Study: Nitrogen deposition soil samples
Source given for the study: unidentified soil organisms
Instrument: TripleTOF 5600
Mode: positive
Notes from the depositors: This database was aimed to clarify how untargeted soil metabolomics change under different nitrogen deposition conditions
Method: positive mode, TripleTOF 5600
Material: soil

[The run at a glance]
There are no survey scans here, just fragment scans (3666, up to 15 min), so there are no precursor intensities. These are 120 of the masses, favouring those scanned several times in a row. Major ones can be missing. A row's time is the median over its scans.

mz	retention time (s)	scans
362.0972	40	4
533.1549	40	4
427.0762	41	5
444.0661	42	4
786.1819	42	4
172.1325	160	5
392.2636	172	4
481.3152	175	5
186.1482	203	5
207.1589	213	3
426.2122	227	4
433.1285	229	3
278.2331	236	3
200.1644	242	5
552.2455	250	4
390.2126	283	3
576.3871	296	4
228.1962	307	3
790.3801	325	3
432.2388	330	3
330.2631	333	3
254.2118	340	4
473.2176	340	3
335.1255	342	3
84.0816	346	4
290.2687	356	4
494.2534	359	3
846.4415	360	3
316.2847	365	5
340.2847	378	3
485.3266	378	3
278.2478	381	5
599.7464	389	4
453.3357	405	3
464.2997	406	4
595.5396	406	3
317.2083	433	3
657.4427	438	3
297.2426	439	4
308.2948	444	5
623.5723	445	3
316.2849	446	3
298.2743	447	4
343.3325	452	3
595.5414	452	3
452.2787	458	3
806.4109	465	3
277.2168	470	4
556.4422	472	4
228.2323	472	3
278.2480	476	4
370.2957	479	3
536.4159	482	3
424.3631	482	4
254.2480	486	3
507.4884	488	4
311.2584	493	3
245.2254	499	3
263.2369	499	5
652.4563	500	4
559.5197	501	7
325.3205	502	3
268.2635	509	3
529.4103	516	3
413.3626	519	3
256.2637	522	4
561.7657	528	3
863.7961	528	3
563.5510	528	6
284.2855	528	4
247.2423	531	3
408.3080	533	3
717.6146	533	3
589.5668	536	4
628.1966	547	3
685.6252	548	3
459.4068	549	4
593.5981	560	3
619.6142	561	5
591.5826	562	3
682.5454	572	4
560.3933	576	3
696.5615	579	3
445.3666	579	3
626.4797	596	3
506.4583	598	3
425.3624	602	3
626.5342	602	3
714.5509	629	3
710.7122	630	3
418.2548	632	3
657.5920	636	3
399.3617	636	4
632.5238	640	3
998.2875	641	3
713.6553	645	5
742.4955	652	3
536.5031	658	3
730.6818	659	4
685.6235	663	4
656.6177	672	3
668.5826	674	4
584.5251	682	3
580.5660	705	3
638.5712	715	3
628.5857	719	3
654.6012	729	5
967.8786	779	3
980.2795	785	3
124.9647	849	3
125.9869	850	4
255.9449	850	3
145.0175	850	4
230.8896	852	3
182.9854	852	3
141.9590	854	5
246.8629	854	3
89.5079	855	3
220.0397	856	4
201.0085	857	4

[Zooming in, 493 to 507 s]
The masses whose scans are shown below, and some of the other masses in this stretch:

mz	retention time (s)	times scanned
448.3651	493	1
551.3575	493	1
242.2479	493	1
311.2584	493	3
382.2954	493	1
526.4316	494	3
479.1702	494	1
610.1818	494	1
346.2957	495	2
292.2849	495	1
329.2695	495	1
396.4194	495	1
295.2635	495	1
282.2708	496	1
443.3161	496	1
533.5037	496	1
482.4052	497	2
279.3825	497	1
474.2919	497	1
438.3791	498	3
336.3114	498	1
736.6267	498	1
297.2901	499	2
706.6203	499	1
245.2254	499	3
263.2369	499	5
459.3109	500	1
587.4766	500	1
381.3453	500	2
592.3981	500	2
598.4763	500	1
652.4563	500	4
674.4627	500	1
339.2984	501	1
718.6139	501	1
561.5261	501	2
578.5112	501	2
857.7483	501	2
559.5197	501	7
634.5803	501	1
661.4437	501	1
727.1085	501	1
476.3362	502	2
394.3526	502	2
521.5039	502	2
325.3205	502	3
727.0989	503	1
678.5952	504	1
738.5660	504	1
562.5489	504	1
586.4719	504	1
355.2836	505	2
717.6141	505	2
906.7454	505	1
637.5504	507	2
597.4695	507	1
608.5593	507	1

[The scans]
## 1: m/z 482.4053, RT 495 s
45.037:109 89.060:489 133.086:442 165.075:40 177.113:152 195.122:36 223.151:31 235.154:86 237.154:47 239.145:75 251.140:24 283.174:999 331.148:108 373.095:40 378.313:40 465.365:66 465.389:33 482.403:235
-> Likely formula C25H52O7 ([M+NH4]+, ion C25H56NO7+). (p = 0.83). Class: Organooxygen compounds.
Ranked candidates for C25H52O7 [M+NH4]+:
CCCCCCCCCCCCCOCCOCCOCCOCCOCCOCCO (0.12)
CCCCCCCCCCCC(C)OCCOCCOCCOCCOCCOCCO (in silico) (0.07)
none of these (0.81)
Peaks:
235.154 = C11H23O5+
283.174 = C12H27O7+
482.403 = precursor

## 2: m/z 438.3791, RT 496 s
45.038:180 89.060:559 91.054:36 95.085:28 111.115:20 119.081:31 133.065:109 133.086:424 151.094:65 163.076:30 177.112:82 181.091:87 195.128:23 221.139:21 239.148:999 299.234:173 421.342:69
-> Likely formula C23H48O6 ([M+NH4]+, ion C23H52NO6+). (p = 0.88). Class: Organooxygen compounds.
Ranked candidates for C23H48O6 [M+NH4]+:
2-[2-[2-[2-(2-tridecoxyethoxy)ethoxy]ethoxy]ethoxy]ethanol, CCCCCCCCCCCCCOCCOCCOCCOCCOCCO (0.15)
CCCCCCCCCCCC(C)OCCOCCOCCOCCOCCO (in silico) (0.05)
none of these (0.80)
Peaks:
133.065 = C9H9O+
239.148 = C10H23O6+

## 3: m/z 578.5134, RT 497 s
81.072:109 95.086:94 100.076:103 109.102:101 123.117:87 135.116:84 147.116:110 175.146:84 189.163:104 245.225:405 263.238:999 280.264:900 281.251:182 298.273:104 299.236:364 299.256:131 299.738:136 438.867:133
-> Tentative composition C36H68NO4+. (p = 0.66).
Ranked candidates for C36H67NO4 [M+H]+:
CCCCCCC(O)CC=CCCCCCCCC(=O)NC(=O)CCCCCCCC=CCC(O)CCCCCC (0.20)
CCCCCCC(O)CC=CCCCCCCCC(=O)OC(CC=CCCCCCCCC(N)=O)CCCCCC (in silico) (0.03)
none of these (0.77)
Peaks:
95.086 = C7H11+
100.076 = C5H10NO+
109.102 = C8H13+
123.117 = C9H15+
135.116 = C10H15+
147.116 = C11H15+
189.163 = C14H21+
245.225 = C18H29+
263.238 = C18H31O+
280.264 = C18H34NO+
298.273 = C18H36NO2+
299.236 = C21H31O+
299.256 = C18H35O3+

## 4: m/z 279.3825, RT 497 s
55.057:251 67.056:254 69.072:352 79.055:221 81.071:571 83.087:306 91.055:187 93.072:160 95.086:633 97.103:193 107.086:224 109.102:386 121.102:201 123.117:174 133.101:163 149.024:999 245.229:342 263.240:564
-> Fragments with one fitting formula: 79.055 C6H7+. No formula scored well. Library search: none.

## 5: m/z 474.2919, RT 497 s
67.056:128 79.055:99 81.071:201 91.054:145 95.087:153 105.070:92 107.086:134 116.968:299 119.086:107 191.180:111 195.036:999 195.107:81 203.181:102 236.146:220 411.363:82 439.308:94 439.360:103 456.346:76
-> Tentative composition C20H44NO11+. This spectrum alone may not be enough to confirm it. (p = 0.52).
Peaks:
79.055 = C6H7+
81.071 = C6H9+
91.054 = C7H7+
105.070 = C8H9+
107.086 = C8H11+
119.086 = C9H11+
191.180 = C14H23+
203.181 = C15H23+

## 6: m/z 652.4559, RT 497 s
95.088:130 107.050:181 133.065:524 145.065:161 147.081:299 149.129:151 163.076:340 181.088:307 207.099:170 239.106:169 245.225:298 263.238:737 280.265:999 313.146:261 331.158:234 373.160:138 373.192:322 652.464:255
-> Fragments with one fitting formula: 107.050 C7H7O+. No formula scored well. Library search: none.

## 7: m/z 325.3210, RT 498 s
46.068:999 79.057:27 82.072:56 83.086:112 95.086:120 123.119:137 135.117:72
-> Fragments with one fitting formula: 95.086 C7H11+, 83.086 C6H11+. No formula scored well. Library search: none.

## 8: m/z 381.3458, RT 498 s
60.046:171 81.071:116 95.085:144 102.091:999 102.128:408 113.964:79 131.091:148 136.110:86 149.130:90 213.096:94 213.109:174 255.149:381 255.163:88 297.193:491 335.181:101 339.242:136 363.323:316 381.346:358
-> Fragments with one fitting formula: 102.128 C6H16N+, 95.085 C7H11+, 81.071 C6H9+. No formula scored well. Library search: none.

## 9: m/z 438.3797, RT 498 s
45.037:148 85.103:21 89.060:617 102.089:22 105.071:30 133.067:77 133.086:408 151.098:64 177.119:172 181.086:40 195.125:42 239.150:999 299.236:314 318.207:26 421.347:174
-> Likely formula C23H48O6 ([M+NH4]+, ion C23H52NO6+). (p = 0.88). Class: Organooxygen compounds.
Ranked candidates for C23H48O6 [M+NH4]+:
2-[2-[2-[2-(2-tridecoxyethoxy)ethoxy]ethoxy]ethoxy]ethanol, CCCCCCCCCCCCCOCCOCCOCCOCCOCCO (0.15)
CCCCCCCCCCCC(C)OCCOCCOCCOCCOCCO (in silico) (0.05)
none of these (0.80)
Peaks:
239.150 = C10H23O6+

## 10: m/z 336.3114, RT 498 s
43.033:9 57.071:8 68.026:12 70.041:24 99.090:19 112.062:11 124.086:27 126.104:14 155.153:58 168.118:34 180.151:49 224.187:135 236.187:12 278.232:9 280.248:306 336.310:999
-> Tentatively 2-N,2-N,4-N,4-N-tetrabutyl-1,3,5-triazine-2,4-diamine, CCCCN(CCCC)c1ncnc(N(CCCC)CCCC)n1 (C19H37N5, [M+H]+). (p = 0.57).
Ranked candidates for C19H37N5 [M+H]+:
2-N,2-N,4-N,4-N-tetrabutyl-1,3,5-triazine-2,4-diamine, CCCCN(CCCC)c1ncnc(N(CCCC)CCCC)n1 (0.57)
CC(C)CN(CC(C)C)c1ncnc(N(CC(C)C)CC(C)C)n1 (in silico) (0.03)
none of these (0.40)
Peaks:
155.153 = C9H19N2+
224.187 = C11H22N5+
280.248 = C15H30N5+ loss of C4H8
336.310 = precursor

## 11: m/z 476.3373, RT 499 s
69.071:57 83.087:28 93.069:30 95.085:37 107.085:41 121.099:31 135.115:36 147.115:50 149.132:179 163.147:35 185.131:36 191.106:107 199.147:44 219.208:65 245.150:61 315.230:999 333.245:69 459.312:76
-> [M+NH4]+ of C28H42O5; a weak lead is Chaxine B, CC(C)C(C)C=CC(C)C1CCC2C(=CC(=O)OC3(C)CCC(O)CC3=O)C(=O)CCC21C or something close to it. (p = 0.51). Class: Prenol lipids.
Ranked candidates for C28H42O5 [M+NH4]+:
Chaxine B, CC(C)C(C)C=CC(C)C1CCC2C(=CC(=O)OC3(C)CCC(O)CC3=O)C(=O)CCC21C (0.41)
CC(C)C(C)C=CC(C)C1CCC2C(=CC(=O)OC3CCC(C)(O)C(=O)C3)C(=O)CCC21C (0.06)
none of these (0.53)
Peaks:
107.085 = C8H11+
149.132 = C11H17+
191.106 = C12H15O2+
199.147 = C15H19+
315.230 = C21H31O2+
459.312 = C28H43O5+ loss of NH3

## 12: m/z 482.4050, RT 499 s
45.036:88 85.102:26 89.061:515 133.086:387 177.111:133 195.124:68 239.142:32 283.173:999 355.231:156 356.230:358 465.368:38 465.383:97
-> The ion is C25H56NO7+. A better scan would help confirm this.

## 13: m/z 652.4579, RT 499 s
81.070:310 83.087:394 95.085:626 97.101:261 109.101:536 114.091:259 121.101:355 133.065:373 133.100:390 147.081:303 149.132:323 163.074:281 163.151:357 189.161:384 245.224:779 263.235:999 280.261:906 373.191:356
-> Fragments with one fitting formula: 149.132 C11H17+, 121.101 C9H13+, 109.101 C8H13+, 97.101 C7H13+, 95.085 C7H11+, 81.070 C6H9+. No formula scored well. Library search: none.

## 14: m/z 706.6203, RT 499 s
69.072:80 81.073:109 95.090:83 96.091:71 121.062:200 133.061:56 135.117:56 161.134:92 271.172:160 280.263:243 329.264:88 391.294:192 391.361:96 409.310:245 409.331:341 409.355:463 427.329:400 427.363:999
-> Fragments with one fitting formula: 135.117 C10H15+. No formula scored well. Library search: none.

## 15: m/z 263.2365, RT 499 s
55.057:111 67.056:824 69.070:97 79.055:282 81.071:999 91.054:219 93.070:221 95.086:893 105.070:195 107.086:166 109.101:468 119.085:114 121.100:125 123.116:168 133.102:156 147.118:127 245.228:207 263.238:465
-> The ion is C18H31O+. (p = 1.00). Class: Fatty Acyls.
Peaks:
69.070 = C5H9+
79.055 = C6H7+
81.071 = C6H9+
91.054 = C7H7+
93.070 = C7H9+
95.086 = C7H11+
105.070 = C8H9+
107.086 = C8H11+
109.101 = C8H13+
119.085 = C9H11+
123.116 = C9H15+
133.102 = C10H13+
147.118 = C11H15+
245.228 = C18H29+ loss of H2O
263.238 = precursor

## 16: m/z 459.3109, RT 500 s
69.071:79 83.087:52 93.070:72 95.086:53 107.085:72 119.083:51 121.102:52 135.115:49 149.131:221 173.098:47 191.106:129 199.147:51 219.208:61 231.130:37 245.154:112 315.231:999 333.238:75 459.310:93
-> Elutes with scan 11, and together they fit one molecule, C28H42O5, as [M+NH4]+ there and [M+H]+ here. That would make the ion C28H43O5+.
Ranked candidates for C28H42O5 [M+H]+:
Chaxine B, CC(C)C(C)C=CC(C)C1CCC2C(=CC(=O)OC3(C)CCC(O)CC3=O)C(=O)CCC21C (0.18)
none of these (0.82)
Peaks:
69.071 = C5H9+
93.070 = C7H9+
95.086 = C7H11+
107.085 = C8H11+
121.102 = C9H13+
149.131 = C11H17+
191.106 = C12H15O2+
199.147 = C15H19+
245.154 = C16H21O2+
315.231 = C21H31O2+
459.310 = precursor

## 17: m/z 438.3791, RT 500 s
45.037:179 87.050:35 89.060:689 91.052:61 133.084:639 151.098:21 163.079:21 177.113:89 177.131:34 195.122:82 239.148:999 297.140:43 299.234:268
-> Likely formula C23H48O6 ([M+NH4]+, ion C23H52NO6+). (p = 0.84). Class: Organooxygen compounds. A better scan would help confirm this.
Ranked candidates for C23H48O6 [M+NH4]+:
2-[2-[2-[2-(2-tridecoxyethoxy)ethoxy]ethoxy]ethoxy]ethanol, CCCCCCCCCCCCCOCCOCCOCCOCCOCCO (0.10)
CCCCCCCCCCCC(C)OCCOCCOCCOCCOCCO (in silico) (0.06)
CCCCCCCC(CCCCC)OCCOCCOCCOCCOCCO (0.03)
none of these (0.81)
Peaks:
195.122 = C8H19O5+
239.148 = C10H23O6+

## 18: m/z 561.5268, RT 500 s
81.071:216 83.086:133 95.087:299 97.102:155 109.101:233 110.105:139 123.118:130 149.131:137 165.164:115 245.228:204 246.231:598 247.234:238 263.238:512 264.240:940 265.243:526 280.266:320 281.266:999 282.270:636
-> Tentative composition C36H67N2O2+. The selected precursor is its M+2 isotope peak.

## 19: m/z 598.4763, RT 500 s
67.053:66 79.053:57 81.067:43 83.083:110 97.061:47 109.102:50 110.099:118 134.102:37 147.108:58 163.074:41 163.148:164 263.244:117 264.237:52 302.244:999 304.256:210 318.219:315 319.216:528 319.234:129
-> Fragments with one fitting formula: 163.148 C12H19+, 109.102 C8H13+. No formula scored well. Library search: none.

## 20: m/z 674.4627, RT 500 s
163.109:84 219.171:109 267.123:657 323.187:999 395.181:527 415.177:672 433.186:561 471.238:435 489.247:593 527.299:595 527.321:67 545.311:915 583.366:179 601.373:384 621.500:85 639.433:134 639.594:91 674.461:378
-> Likely CC(C)(C)c1cc(CCC(=O)OCC(CO)(CO)COC(=O)CCc2cc(C(C)(C)C)c(O)c(C(C)(C)C)c2)cc(C(C)(C)C)c1O (C39H60O8, [M+NH4]+). (p = 0.72). Class: Benzene and substituted derivatives. A better scan would help confirm this.
Ranked candidates for C39H60O8 [M+NH4]+:
CC(C)(C)c1cc(CCC(=O)OCC(CO)(CO)COC(=O)CCc2cc(C(C)(C)C)c(O)c(C(C)(C)C)c2)cc(C(C)(C)C)c1O (0.72)
none of these (0.28)
Peaks:
267.123 = C14H19O5+
323.187 = C18H27O5+
433.186 = C23H29O8+
489.247 = C27H37O8+
545.311 = C31H45O8+
601.373 = C35H53O8+ loss of C4H11N
674.461 = precursor

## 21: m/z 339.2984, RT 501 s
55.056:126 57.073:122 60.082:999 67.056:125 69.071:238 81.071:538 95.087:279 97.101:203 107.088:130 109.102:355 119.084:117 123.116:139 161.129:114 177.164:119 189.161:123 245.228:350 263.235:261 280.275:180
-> Fragments with one fitting formula: 109.102 C8H13+, 97.101 C7H13+, 95.087 C7H11+, 81.071 C6H9+, 69.071 C5H9+. No formula scored well. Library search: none.

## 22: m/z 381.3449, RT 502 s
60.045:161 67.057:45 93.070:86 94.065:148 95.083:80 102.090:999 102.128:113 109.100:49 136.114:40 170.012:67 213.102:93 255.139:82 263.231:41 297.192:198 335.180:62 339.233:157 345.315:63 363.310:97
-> Fragments with one fitting formula: 102.128 C6H16N+, 94.065 C6H8N+, 93.070 C7H9+, 60.045 C2H6NO+. No formula scored well. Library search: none.

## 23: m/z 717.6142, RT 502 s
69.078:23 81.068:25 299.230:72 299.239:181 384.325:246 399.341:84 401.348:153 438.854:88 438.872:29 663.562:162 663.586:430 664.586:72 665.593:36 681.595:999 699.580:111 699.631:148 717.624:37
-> Precursor loses 2 H2O to 681.595, 3 H2O to 663.586. No formula scored well. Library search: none.

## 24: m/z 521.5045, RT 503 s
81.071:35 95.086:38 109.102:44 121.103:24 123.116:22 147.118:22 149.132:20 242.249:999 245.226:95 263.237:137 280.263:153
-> Formula candidates: C33H65N2O2+, score 0.47. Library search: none.

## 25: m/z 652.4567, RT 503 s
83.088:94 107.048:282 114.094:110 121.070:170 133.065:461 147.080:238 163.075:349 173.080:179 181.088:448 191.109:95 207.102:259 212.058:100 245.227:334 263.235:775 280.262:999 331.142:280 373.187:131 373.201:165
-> No formula scored well. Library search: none.

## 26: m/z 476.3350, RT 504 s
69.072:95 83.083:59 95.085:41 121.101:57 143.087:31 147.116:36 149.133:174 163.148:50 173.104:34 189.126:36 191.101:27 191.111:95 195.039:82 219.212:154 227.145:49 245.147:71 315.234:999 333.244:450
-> [M+NH4]+ of C28H42O5; a weak lead is Chaxine B, CC(C)C(C)C=CC(C)C1CCC2C(=CC(=O)OC3(C)CCC(O)CC3=O)C(=O)CCC21C or something close to it. (p = 0.51).
Ranked candidates for C28H42O5 [M+NH4]+:
Chaxine B, CC(C)C(C)C=CC(C)C1CCC2C(=CC(=O)OC3(C)CCC(O)CC3=O)C(=O)CCC21C (0.41)
CC(C)C(C)C=CC(C)C1CCC2C(=CC(=O)OC3CCC(C)(O)C(=O)C3)C(=O)CCC21C (0.06)
none of these (0.53)
Peaks:
95.085 = C7H11+
121.101 = C9H13+
149.133 = C11H17+
163.148 = C12H19+
219.212 = C16H27+
227.145 = C16H19O+
315.234 = C21H31O2+
333.244 = C21H33O3+

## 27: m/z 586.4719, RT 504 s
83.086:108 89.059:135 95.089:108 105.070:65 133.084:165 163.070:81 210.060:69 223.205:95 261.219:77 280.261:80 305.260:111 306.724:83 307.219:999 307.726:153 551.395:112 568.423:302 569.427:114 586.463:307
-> Fragments with one fitting formula: 105.070 C8H9+, 89.059 C4H9O2+, 83.086 C6H11+. No formula scored well. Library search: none.

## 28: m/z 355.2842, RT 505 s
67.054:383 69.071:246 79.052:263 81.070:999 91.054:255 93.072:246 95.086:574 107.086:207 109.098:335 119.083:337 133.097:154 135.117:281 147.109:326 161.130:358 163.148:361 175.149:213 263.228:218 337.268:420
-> Fragments with one fitting formula: 163.148 C12H19+, 135.117 C10H15+, 107.086 C8H11+, 95.086 C7H11+, 91.054 C7H7+, 81.070 C6H9+, 69.071 C5H9+, 67.054 C5H7+. Commonly read as 91.054 (benzyl or tropylium), though other structures fit. No formula scored well. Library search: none.

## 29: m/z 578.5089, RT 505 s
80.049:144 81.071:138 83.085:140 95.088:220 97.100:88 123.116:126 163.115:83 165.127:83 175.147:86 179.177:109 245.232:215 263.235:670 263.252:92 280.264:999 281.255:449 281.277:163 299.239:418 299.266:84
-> Fragments with one fitting formula: 97.100 C7H13+, 83.085 C6H11+, 81.071 C6H9+, 80.049 C5H6N+. No formula scored well. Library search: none.

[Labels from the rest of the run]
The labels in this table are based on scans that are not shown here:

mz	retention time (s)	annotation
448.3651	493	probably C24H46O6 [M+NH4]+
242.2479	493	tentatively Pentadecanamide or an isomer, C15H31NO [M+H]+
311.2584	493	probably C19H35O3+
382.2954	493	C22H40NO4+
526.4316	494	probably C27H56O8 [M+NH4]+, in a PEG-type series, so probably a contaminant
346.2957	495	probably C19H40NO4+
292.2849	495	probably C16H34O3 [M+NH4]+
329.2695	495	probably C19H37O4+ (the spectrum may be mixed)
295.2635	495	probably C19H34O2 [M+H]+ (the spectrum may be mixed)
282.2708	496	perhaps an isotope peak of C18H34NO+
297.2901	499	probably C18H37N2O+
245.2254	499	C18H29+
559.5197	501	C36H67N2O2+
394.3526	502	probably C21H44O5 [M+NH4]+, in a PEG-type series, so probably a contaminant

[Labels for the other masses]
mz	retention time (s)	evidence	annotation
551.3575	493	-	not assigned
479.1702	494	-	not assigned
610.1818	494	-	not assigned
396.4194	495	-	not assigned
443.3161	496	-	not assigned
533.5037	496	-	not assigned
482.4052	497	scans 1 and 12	probably C25H52O7 [M+NH4]+, in a PEG-type series, so probably a contaminant
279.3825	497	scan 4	not assigned
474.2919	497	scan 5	tentatively C20H44NO11+
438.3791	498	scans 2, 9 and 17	probably C23H48O6 [M+NH4]+, in a PEG-type series, so probably a contaminant
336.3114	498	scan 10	tentatively 2-N,2-N,4-N,4-N-tetrabutyl-1,3,5-triazine-2,4-diamine, C19H37N5 [M+H]+, usually a lab contaminant
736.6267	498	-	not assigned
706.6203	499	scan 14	not assigned
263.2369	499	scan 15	C18H31O+
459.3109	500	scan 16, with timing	probably [M+H]+ of the molecule that gives 476.3362 (tentatively Chaxine B or an isomer)
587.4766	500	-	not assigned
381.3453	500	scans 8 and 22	not assigned
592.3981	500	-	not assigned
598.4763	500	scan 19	not assigned
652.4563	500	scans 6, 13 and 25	not assigned
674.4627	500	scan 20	likely CC(C)(C)c1cc(CCC(=O)OCC(CO)(CO)COC(=O)CCc2cc(C(C)(C)C)c(O)c(C(C)(C)C)c2)cc(C(C)(C)C)c1O, C39H60O8 [M+NH4]+, usually a lab contaminant
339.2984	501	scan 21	not assigned
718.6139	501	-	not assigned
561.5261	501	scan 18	perhaps an isotope peak of C36H67N2O2+
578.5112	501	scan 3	tentatively C36H68NO4+
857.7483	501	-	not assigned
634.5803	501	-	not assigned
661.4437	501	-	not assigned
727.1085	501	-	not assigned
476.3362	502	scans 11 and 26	tentatively Chaxine B or an isomer, C28H42O5 [M+NH4]+
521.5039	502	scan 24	not assigned
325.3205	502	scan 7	not assigned
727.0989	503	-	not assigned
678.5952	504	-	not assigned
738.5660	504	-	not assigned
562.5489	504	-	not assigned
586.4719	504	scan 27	not assigned
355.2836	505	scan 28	not assigned
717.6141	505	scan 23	not assigned
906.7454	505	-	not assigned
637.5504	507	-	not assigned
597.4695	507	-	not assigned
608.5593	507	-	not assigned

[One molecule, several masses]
- At 502 s, 2 masses probably come from one molecule, tentatively Chaxine B or an isomer (C28H42O5): 476.3362 [M+NH4]+ and 459.3109 [M+H]+.